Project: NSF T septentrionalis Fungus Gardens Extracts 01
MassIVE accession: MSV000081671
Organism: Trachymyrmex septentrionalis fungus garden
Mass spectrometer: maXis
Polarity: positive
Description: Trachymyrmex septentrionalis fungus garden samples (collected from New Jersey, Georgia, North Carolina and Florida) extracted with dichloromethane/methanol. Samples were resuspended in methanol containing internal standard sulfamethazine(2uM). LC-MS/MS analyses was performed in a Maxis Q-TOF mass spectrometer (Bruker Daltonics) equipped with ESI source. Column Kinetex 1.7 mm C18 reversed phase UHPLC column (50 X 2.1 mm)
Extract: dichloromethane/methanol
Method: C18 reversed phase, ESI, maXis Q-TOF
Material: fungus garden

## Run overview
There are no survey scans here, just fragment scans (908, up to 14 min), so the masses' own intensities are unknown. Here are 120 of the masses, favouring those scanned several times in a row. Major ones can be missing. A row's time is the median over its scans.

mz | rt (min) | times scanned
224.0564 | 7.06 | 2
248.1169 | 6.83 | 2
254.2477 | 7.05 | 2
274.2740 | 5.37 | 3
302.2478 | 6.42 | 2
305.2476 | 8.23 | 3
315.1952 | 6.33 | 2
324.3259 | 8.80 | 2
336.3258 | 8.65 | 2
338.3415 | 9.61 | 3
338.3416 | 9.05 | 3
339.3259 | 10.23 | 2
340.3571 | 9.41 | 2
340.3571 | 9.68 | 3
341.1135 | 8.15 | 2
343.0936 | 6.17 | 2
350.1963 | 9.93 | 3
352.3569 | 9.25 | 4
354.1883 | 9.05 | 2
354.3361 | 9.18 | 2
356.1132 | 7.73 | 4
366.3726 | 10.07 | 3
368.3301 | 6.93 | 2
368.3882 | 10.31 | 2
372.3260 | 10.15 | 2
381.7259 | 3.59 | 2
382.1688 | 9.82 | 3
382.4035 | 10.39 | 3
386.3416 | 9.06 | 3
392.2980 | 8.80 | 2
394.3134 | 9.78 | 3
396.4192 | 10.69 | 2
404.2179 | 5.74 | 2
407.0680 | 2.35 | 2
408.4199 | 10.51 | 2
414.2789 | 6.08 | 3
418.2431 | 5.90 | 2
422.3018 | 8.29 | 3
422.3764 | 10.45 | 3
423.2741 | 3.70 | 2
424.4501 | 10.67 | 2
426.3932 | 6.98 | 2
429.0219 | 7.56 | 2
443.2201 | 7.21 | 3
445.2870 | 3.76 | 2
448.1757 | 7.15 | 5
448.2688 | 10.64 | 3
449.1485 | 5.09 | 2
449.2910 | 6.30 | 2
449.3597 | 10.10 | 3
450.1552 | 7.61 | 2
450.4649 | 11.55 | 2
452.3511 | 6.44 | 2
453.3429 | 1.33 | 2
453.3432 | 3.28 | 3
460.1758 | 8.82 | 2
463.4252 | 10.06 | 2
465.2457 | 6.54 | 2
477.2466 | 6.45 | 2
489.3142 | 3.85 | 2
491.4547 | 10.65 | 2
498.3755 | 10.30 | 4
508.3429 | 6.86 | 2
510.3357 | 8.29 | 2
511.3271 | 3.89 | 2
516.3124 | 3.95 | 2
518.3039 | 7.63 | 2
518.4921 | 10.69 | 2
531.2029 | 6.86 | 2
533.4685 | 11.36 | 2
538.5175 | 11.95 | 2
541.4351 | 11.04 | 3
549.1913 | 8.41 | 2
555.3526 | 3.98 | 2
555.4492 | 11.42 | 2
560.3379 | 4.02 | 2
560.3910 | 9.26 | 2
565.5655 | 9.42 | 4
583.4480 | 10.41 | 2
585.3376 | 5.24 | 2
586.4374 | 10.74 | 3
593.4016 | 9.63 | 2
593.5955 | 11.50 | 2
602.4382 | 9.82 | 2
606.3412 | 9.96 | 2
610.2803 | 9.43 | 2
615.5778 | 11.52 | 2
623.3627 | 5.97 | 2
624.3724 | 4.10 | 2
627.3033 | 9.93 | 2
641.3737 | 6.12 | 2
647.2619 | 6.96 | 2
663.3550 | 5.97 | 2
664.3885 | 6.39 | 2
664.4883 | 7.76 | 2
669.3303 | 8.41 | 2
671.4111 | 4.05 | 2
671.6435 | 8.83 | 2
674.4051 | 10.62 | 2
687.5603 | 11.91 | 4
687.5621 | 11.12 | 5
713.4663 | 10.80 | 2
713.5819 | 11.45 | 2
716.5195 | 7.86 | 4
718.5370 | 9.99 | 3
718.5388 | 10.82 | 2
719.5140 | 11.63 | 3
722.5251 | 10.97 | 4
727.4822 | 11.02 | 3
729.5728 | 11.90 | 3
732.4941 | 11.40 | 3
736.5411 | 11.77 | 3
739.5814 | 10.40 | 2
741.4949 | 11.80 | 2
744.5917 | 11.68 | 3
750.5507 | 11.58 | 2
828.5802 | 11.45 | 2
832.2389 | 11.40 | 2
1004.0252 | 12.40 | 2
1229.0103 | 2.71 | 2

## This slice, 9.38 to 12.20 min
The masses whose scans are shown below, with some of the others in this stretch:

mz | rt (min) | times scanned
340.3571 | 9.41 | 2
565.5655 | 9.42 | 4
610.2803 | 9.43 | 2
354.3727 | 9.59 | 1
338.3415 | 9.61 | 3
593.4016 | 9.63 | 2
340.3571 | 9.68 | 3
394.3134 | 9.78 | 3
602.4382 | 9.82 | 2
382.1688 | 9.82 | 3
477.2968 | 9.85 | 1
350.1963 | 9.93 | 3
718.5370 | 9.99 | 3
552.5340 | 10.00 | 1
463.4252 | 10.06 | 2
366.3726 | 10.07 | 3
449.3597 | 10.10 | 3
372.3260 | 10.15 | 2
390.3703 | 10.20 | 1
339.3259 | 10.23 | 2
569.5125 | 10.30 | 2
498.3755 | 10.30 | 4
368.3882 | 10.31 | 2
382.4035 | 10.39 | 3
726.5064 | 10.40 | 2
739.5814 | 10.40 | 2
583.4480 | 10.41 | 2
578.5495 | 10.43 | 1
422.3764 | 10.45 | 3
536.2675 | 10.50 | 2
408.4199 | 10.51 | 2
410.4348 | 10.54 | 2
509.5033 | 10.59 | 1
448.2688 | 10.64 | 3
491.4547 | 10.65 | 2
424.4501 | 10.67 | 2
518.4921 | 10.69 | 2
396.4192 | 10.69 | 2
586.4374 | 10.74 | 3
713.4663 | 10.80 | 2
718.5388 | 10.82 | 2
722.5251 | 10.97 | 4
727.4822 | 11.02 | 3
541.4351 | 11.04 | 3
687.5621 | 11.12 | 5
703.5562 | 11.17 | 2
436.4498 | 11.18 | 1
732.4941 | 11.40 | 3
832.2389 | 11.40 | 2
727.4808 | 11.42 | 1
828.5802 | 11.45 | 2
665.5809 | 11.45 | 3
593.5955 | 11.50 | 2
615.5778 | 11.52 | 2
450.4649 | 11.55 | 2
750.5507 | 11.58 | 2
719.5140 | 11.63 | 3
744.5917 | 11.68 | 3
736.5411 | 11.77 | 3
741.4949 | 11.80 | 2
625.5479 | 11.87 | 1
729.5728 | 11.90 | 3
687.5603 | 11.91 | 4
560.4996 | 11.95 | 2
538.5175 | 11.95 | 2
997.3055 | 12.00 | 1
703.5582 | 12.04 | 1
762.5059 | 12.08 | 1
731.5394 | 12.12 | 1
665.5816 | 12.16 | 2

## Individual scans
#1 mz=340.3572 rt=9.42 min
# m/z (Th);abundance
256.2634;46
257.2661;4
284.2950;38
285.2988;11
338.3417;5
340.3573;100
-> Likely formula C22H45NO ([M+H]+, ion C22H46NO+). Confidence 0.97.
Peaks:
  256.2634 C16H34NO+ loss of C6H12
  284.2950 C18H38NO+ loss of C4H8
  340.3573 precursor

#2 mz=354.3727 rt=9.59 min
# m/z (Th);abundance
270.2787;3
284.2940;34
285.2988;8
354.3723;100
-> Likely formula C23H47NO ([M+H]+, ion C23H48NO+). Confidence 0.98.
Peaks:
  270.2787 C17H36NO+ loss of C6H12
  284.2940 C18H38NO+ loss of C5H10
  354.3723 precursor

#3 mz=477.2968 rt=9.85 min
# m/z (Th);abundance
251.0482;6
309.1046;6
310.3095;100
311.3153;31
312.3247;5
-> Ion formula probably C29H42NaO4+. Another ion of the same compound would help confirm this. Much of the strong signal is not assigned to this ion.

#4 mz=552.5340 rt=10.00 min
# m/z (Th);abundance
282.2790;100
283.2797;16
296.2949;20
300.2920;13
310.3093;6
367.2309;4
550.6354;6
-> Probably Cer 35:1;O2, C35H69NO3, as [M+H]+. Confidence 0.74.
Peaks:
  282.2790 C18H36NO+
  296.2949 C19H38NO+
  310.3093 C20H40NO+

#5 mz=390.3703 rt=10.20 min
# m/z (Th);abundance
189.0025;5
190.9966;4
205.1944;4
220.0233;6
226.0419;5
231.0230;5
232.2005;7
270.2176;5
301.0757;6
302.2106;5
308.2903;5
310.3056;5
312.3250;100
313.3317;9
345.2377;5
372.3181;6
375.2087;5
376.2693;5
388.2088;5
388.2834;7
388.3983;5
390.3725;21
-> Likely formula C24H49NO ([M+Na]+, ion C24H49NNaO+). Another ion of the same compound would help confirm this. Confidence 0.91.
Peaks:
  205.1944 C15H25+
  312.3250 C20H42NO+ loss of C4H7Na
  390.3725 precursor

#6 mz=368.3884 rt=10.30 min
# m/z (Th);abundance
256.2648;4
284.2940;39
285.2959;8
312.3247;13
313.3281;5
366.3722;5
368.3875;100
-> Likely formula C24H49NO ([M+H]+, ion C24H50NO+). Confidence 0.95.
Chance of each structure for C24H49NO [M+H]+:
  N-hexyloctadecanamide, CCCCCCCCCCCCCCCCCC(=O)NCCCCCC (20%)
  none of these (80%)
Peaks:
  284.2940 C18H38NO+ loss of C6H12
  312.3247 C20H42NO+ loss of C4H8
  368.3875 precursor

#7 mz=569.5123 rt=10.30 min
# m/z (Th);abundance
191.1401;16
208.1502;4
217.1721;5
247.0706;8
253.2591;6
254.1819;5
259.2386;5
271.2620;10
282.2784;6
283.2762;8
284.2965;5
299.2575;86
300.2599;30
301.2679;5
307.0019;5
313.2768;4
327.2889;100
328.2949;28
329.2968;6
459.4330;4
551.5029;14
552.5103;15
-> Ion formula probably C35H69O5+.
Peaks:
  271.2620 C17H35O2+
  299.2575 C18H35O3+
  327.2889 C20H39O3+
  551.5029 C35H67O4+ loss of H2O

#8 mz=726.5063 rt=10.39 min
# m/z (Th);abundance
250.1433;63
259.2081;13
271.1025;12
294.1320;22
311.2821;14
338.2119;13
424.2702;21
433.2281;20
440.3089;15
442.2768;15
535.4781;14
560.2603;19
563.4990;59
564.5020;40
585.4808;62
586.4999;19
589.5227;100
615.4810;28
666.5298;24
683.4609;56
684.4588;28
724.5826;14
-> Ion formula probably C40H73NO8P+. This scan alone may not settle the call.

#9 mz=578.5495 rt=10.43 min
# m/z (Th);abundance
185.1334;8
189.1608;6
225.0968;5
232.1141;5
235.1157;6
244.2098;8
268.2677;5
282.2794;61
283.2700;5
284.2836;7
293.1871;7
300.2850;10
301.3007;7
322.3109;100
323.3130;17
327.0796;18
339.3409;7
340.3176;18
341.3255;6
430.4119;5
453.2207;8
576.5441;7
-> Likely formula C37H71NO3 ([M+H]+, ion C37H72NO3+). Confidence 0.74.
Peaks:
  282.2794 C18H36NO+
  322.3109 C21H40NO+

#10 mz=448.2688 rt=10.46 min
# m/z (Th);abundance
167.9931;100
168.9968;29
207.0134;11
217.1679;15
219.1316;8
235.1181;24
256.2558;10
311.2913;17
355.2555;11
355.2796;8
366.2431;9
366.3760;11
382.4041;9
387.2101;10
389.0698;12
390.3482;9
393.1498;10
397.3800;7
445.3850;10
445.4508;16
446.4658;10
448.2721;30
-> Ion formula probably C25H38NO6+.

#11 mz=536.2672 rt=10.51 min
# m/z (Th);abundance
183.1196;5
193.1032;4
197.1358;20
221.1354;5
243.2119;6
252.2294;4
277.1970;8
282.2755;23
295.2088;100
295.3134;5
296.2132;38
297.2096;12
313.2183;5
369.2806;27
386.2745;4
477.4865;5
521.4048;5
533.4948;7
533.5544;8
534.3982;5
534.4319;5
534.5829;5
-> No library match. Candidate ion formulas, none certain: C28H42NO7S+ 0.39.

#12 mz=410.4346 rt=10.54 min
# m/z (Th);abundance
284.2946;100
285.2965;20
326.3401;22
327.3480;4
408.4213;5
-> Likely formula C27H55NO ([M+H]+, ion C27H56NO+). Confidence 0.97. Likely class: Fatty Acyls.
Chance of each structure for C27H55NO [M+H]+:
  N-nonyloctadecanamide, CCCCCCCCCCCCCCCCCC(=O)NCCCCCCCCC (14%)
  N-(7-methyloctyl)octadecanamide, CCCCCCCCCCCCCCCCCC(=O)NCCCCCCC(C)C (4%)
  none of these (82%)
Peaks:
  284.2946 C18H38NO+
  326.3401 C21H44NO+ loss of C6H12

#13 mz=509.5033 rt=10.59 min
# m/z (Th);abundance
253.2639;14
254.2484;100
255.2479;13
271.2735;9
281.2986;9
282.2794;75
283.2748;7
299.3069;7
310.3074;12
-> Likely formula C32H64N2O2 ([M+H]+, ion C32H65N2O2+). Confidence 0.92.
Chance of each structure for C32H64N2O2 [M+H]+:
  N-[2-(tetradecanoylamino)ethyl]hexadecanamide, CCCCCCCCCCCCCCCC(=O)NCCNC(=O)CCCCCCCCCCCCC (50%)
  none of these (50%)
Peaks:
  253.2639 C16H33N2+
  254.2484 C16H32NO+
  271.2735 C16H35N2O+
  282.2794 C18H36NO+
  283.2748 C17H35N2O+

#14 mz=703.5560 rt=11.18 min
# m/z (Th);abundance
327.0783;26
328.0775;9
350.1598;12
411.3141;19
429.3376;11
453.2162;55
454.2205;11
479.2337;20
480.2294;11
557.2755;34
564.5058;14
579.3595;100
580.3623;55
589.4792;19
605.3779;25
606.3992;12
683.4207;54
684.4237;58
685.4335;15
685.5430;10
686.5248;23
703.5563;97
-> Ion formula probably C40H76N2NaO6+. Another ion of the same compound would help confirm this. Much of the strong signal is not assigned to this ion.

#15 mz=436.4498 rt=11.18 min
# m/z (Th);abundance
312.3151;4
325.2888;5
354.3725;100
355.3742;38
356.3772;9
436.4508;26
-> Composition C29H58NO+; not identified further. Confidence 0.98.
Chance of each structure for C29H57NO [M+H]+:
  N-cyclohexyl-N-methyldocosanamide, CCCCCCCCCCCCCCCCCCCCCC(=O)N(C)C1CCCCC1 (12%)
  CCCCCCCCCCCCCCCCCCCCCCC(=O)NC1CCCCC1 (in silico) (8%)
  none of these (80%)
Peaks:
  354.3725 C23H48NO+ loss of C6H10
  436.4508 precursor

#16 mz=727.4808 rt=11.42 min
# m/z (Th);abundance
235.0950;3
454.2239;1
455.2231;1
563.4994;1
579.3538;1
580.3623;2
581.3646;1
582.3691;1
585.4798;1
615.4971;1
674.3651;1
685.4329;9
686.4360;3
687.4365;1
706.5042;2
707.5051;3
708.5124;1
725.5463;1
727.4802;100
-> Ion formula probably C45H69NaO4P+. Another ion of the same compound would help confirm this.

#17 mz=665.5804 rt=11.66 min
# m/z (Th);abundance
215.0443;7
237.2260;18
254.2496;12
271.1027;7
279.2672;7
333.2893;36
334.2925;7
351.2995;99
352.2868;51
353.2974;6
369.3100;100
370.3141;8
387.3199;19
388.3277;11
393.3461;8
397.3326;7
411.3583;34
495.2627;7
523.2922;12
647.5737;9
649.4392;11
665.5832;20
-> Likely formula C40H76N2O5 ([M+H]+, ion C40H77N2O5+). Confidence 0.94.
Chance of each structure for C40H76N2O5 [M+H]+:
  CCCCCCCCCCCCCC(CC(=O)NC(CCCN)C(=O)O)OC(=O)CCCCCCCCCC1CC1CCCCCC (21%)
  CCCCCCCCCC=CCCCCCCCC(=O)OC(CCCCCCCC)CCCCCCC(=O)NC(CCCN)C(=O)O (18%)
  none of these (61%)
Peaks:
  279.2672 C19H35O+
  333.2893 C21H37N2O+
  351.2995 C21H39N2O2+
  352.2868 C24H36N2+•
  369.3100 C21H41N2O3+
  387.3199 C21H43N2O4+
  393.3461 C24H45N2O2+
  397.3326 C24H45O4+
  411.3583 C24H47N2O3+
  647.5737 C40H75N2O4+ loss of H2O
  665.5832 precursor

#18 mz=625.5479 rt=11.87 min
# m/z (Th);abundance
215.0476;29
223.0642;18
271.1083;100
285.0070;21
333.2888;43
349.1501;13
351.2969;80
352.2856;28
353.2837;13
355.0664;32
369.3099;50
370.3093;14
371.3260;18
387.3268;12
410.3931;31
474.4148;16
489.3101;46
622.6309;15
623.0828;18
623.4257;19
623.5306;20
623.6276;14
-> Composition C37H73N2O5+; not identified further. This scan alone may not settle the call.

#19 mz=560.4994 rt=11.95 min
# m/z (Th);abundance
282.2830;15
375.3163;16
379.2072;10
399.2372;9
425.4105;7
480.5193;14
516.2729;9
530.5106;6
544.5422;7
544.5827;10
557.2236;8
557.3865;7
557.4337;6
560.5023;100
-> Composition C34H67NNaO3+; not identified further. Another ion of the same compound would help confirm this.

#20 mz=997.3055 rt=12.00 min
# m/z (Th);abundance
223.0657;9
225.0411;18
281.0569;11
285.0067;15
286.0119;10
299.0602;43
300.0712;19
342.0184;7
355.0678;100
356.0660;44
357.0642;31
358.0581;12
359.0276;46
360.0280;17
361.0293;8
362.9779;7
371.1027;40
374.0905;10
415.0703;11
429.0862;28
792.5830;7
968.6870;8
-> Reads as siloxane background ion. Confidence 0.95.

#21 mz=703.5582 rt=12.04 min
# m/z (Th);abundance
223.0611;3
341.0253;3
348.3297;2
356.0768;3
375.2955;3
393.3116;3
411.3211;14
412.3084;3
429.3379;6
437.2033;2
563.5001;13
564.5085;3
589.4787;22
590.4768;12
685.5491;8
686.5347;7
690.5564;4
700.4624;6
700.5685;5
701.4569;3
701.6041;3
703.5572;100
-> Likely formula C40H76N2O6 ([M+Na]+, ion C40H76N2NaO6+). Another ion of the same compound would help confirm this. Confidence 0.80.
Peaks:
  393.3116 C23H41N2O3+
  589.4787 C35H66NaO5+
  685.5491 C40H74N2NaO5+ loss of H2O
  686.5347 C40H73NNaO6+ loss of NH3
  703.5572 precursor

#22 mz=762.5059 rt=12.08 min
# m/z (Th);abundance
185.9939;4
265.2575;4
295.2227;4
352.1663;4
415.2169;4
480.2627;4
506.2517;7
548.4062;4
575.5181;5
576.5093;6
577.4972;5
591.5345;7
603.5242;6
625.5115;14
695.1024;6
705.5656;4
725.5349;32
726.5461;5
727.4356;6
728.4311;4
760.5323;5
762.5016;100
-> Ion formula probably C41H74NNaO8P+. This scan alone may not settle the call.

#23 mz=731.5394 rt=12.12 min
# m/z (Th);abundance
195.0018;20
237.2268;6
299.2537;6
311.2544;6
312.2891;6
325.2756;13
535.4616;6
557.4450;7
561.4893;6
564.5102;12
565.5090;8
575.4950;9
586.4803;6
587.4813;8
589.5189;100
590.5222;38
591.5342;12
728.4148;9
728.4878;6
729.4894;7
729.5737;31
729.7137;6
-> Ion formula probably C40H77NO8P+.

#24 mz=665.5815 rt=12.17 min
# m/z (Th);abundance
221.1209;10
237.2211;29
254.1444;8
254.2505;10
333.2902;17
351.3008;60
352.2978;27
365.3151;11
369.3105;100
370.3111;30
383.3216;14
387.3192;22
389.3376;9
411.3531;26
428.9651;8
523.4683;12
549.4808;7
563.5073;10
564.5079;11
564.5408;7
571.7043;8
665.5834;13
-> Ion formula probably C40H77N2O5+. Confidence 0.81.
Peaks:
  237.2211 C16H29O+
  333.2902 C21H37N2O+
  351.3008 C21H39N2O2+
  365.3151 C22H41N2O2+
  369.3105 C21H41N2O3+
  389.3376 C21H45N2O4+
  563.5073 C39H65NO+•
  665.5834 precursor

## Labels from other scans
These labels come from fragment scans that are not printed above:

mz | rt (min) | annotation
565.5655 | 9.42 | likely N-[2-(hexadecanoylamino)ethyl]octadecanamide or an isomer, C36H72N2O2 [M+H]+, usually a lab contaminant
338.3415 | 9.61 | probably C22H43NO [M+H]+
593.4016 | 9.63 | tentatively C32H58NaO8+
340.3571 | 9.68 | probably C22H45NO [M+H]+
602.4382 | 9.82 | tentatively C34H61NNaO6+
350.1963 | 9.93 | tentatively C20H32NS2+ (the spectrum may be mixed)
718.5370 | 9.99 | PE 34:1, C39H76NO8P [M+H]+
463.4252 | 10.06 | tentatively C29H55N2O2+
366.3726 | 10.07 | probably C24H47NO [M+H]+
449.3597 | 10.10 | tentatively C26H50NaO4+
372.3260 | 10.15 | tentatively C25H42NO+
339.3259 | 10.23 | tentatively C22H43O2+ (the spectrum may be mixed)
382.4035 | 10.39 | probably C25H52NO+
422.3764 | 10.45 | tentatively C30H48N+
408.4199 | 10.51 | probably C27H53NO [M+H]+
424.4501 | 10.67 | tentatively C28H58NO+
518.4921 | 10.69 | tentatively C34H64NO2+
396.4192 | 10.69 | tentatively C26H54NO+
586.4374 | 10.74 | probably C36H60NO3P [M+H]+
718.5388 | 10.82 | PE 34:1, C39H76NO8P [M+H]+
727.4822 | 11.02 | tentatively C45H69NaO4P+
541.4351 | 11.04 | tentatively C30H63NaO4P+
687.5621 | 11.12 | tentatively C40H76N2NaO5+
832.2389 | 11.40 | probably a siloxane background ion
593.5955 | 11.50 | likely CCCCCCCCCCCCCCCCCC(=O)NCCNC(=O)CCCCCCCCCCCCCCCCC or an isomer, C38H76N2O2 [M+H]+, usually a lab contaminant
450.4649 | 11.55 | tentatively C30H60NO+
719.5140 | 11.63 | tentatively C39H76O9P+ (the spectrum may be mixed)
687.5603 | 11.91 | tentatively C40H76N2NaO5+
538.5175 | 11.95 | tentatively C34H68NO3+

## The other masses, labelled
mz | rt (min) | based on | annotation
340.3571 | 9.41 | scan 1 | probably C22H45NO [M+H]+
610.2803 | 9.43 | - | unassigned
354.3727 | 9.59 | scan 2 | probably C23H47NO [M+H]+
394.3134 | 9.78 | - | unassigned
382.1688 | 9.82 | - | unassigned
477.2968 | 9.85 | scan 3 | tentatively C29H42NaO4+ (the spectrum may be mixed)
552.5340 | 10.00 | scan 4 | likely Cer 35:1;O2, C35H69NO3 [M+H]+
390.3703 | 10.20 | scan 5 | probably C24H49NO [M+Na]+
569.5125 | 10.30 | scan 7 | tentatively C35H69O5+
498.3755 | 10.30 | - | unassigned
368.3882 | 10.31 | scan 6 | probably C24H49NO [M+H]+
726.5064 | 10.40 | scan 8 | tentatively C40H73NO8P+
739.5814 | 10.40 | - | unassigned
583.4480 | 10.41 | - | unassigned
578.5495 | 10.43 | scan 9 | probably C37H71NO3 [M+H]+
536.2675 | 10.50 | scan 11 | unassigned
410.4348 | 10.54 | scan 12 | probably C27H55NO [M+H]+
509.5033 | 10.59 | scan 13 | probably C32H64N2O2 [M+H]+
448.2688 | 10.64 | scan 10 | tentatively C25H38NO6+
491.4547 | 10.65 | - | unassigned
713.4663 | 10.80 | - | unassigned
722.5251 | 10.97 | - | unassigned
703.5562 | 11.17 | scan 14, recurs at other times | tentatively C40H76N2NaO6+ (the spectrum may be mixed) (perhaps background, or a peak's tail)
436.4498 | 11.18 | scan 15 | C29H58NO+
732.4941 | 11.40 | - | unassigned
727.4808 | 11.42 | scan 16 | tentatively C45H69NaO4P+
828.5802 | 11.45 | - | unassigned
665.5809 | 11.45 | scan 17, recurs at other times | probably C40H76N2O5 [M+H]+ (perhaps background, or a peak's tail)
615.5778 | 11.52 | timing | probably [M+Na]+ of the molecule that gives 593.5955 (C38H76N2O2), usually a lab contaminant
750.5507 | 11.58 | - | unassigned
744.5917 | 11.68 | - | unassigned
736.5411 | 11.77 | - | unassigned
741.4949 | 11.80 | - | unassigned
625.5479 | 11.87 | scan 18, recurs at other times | probably C37H73N2O5+ (perhaps background, or a peak's tail)
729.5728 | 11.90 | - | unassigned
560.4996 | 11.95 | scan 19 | probably C34H67NNaO3+
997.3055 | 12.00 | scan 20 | probably a siloxane background ion
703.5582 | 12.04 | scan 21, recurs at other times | probably C40H76N2O6 [M+Na]+ (perhaps background, or a peak's tail)
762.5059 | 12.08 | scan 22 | tentatively C41H74NNaO8P+
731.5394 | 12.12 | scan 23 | perhaps an isotope peak of C40H77NO8P+
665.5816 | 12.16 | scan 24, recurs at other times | tentatively C40H77N2O5+ (perhaps background, or a peak's tail)

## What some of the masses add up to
- At 11.50 min, 2 masses probably come from one molecule, likely CCCCCCCCCCCCCCCCCC(=O)NCCNC(=O)CCCCCCCCCCCCCCCCC or an isomer (C38H76N2O2), usually a lab contaminant: 593.5955 [M+H]+ and 615.5778 [M+Na]+.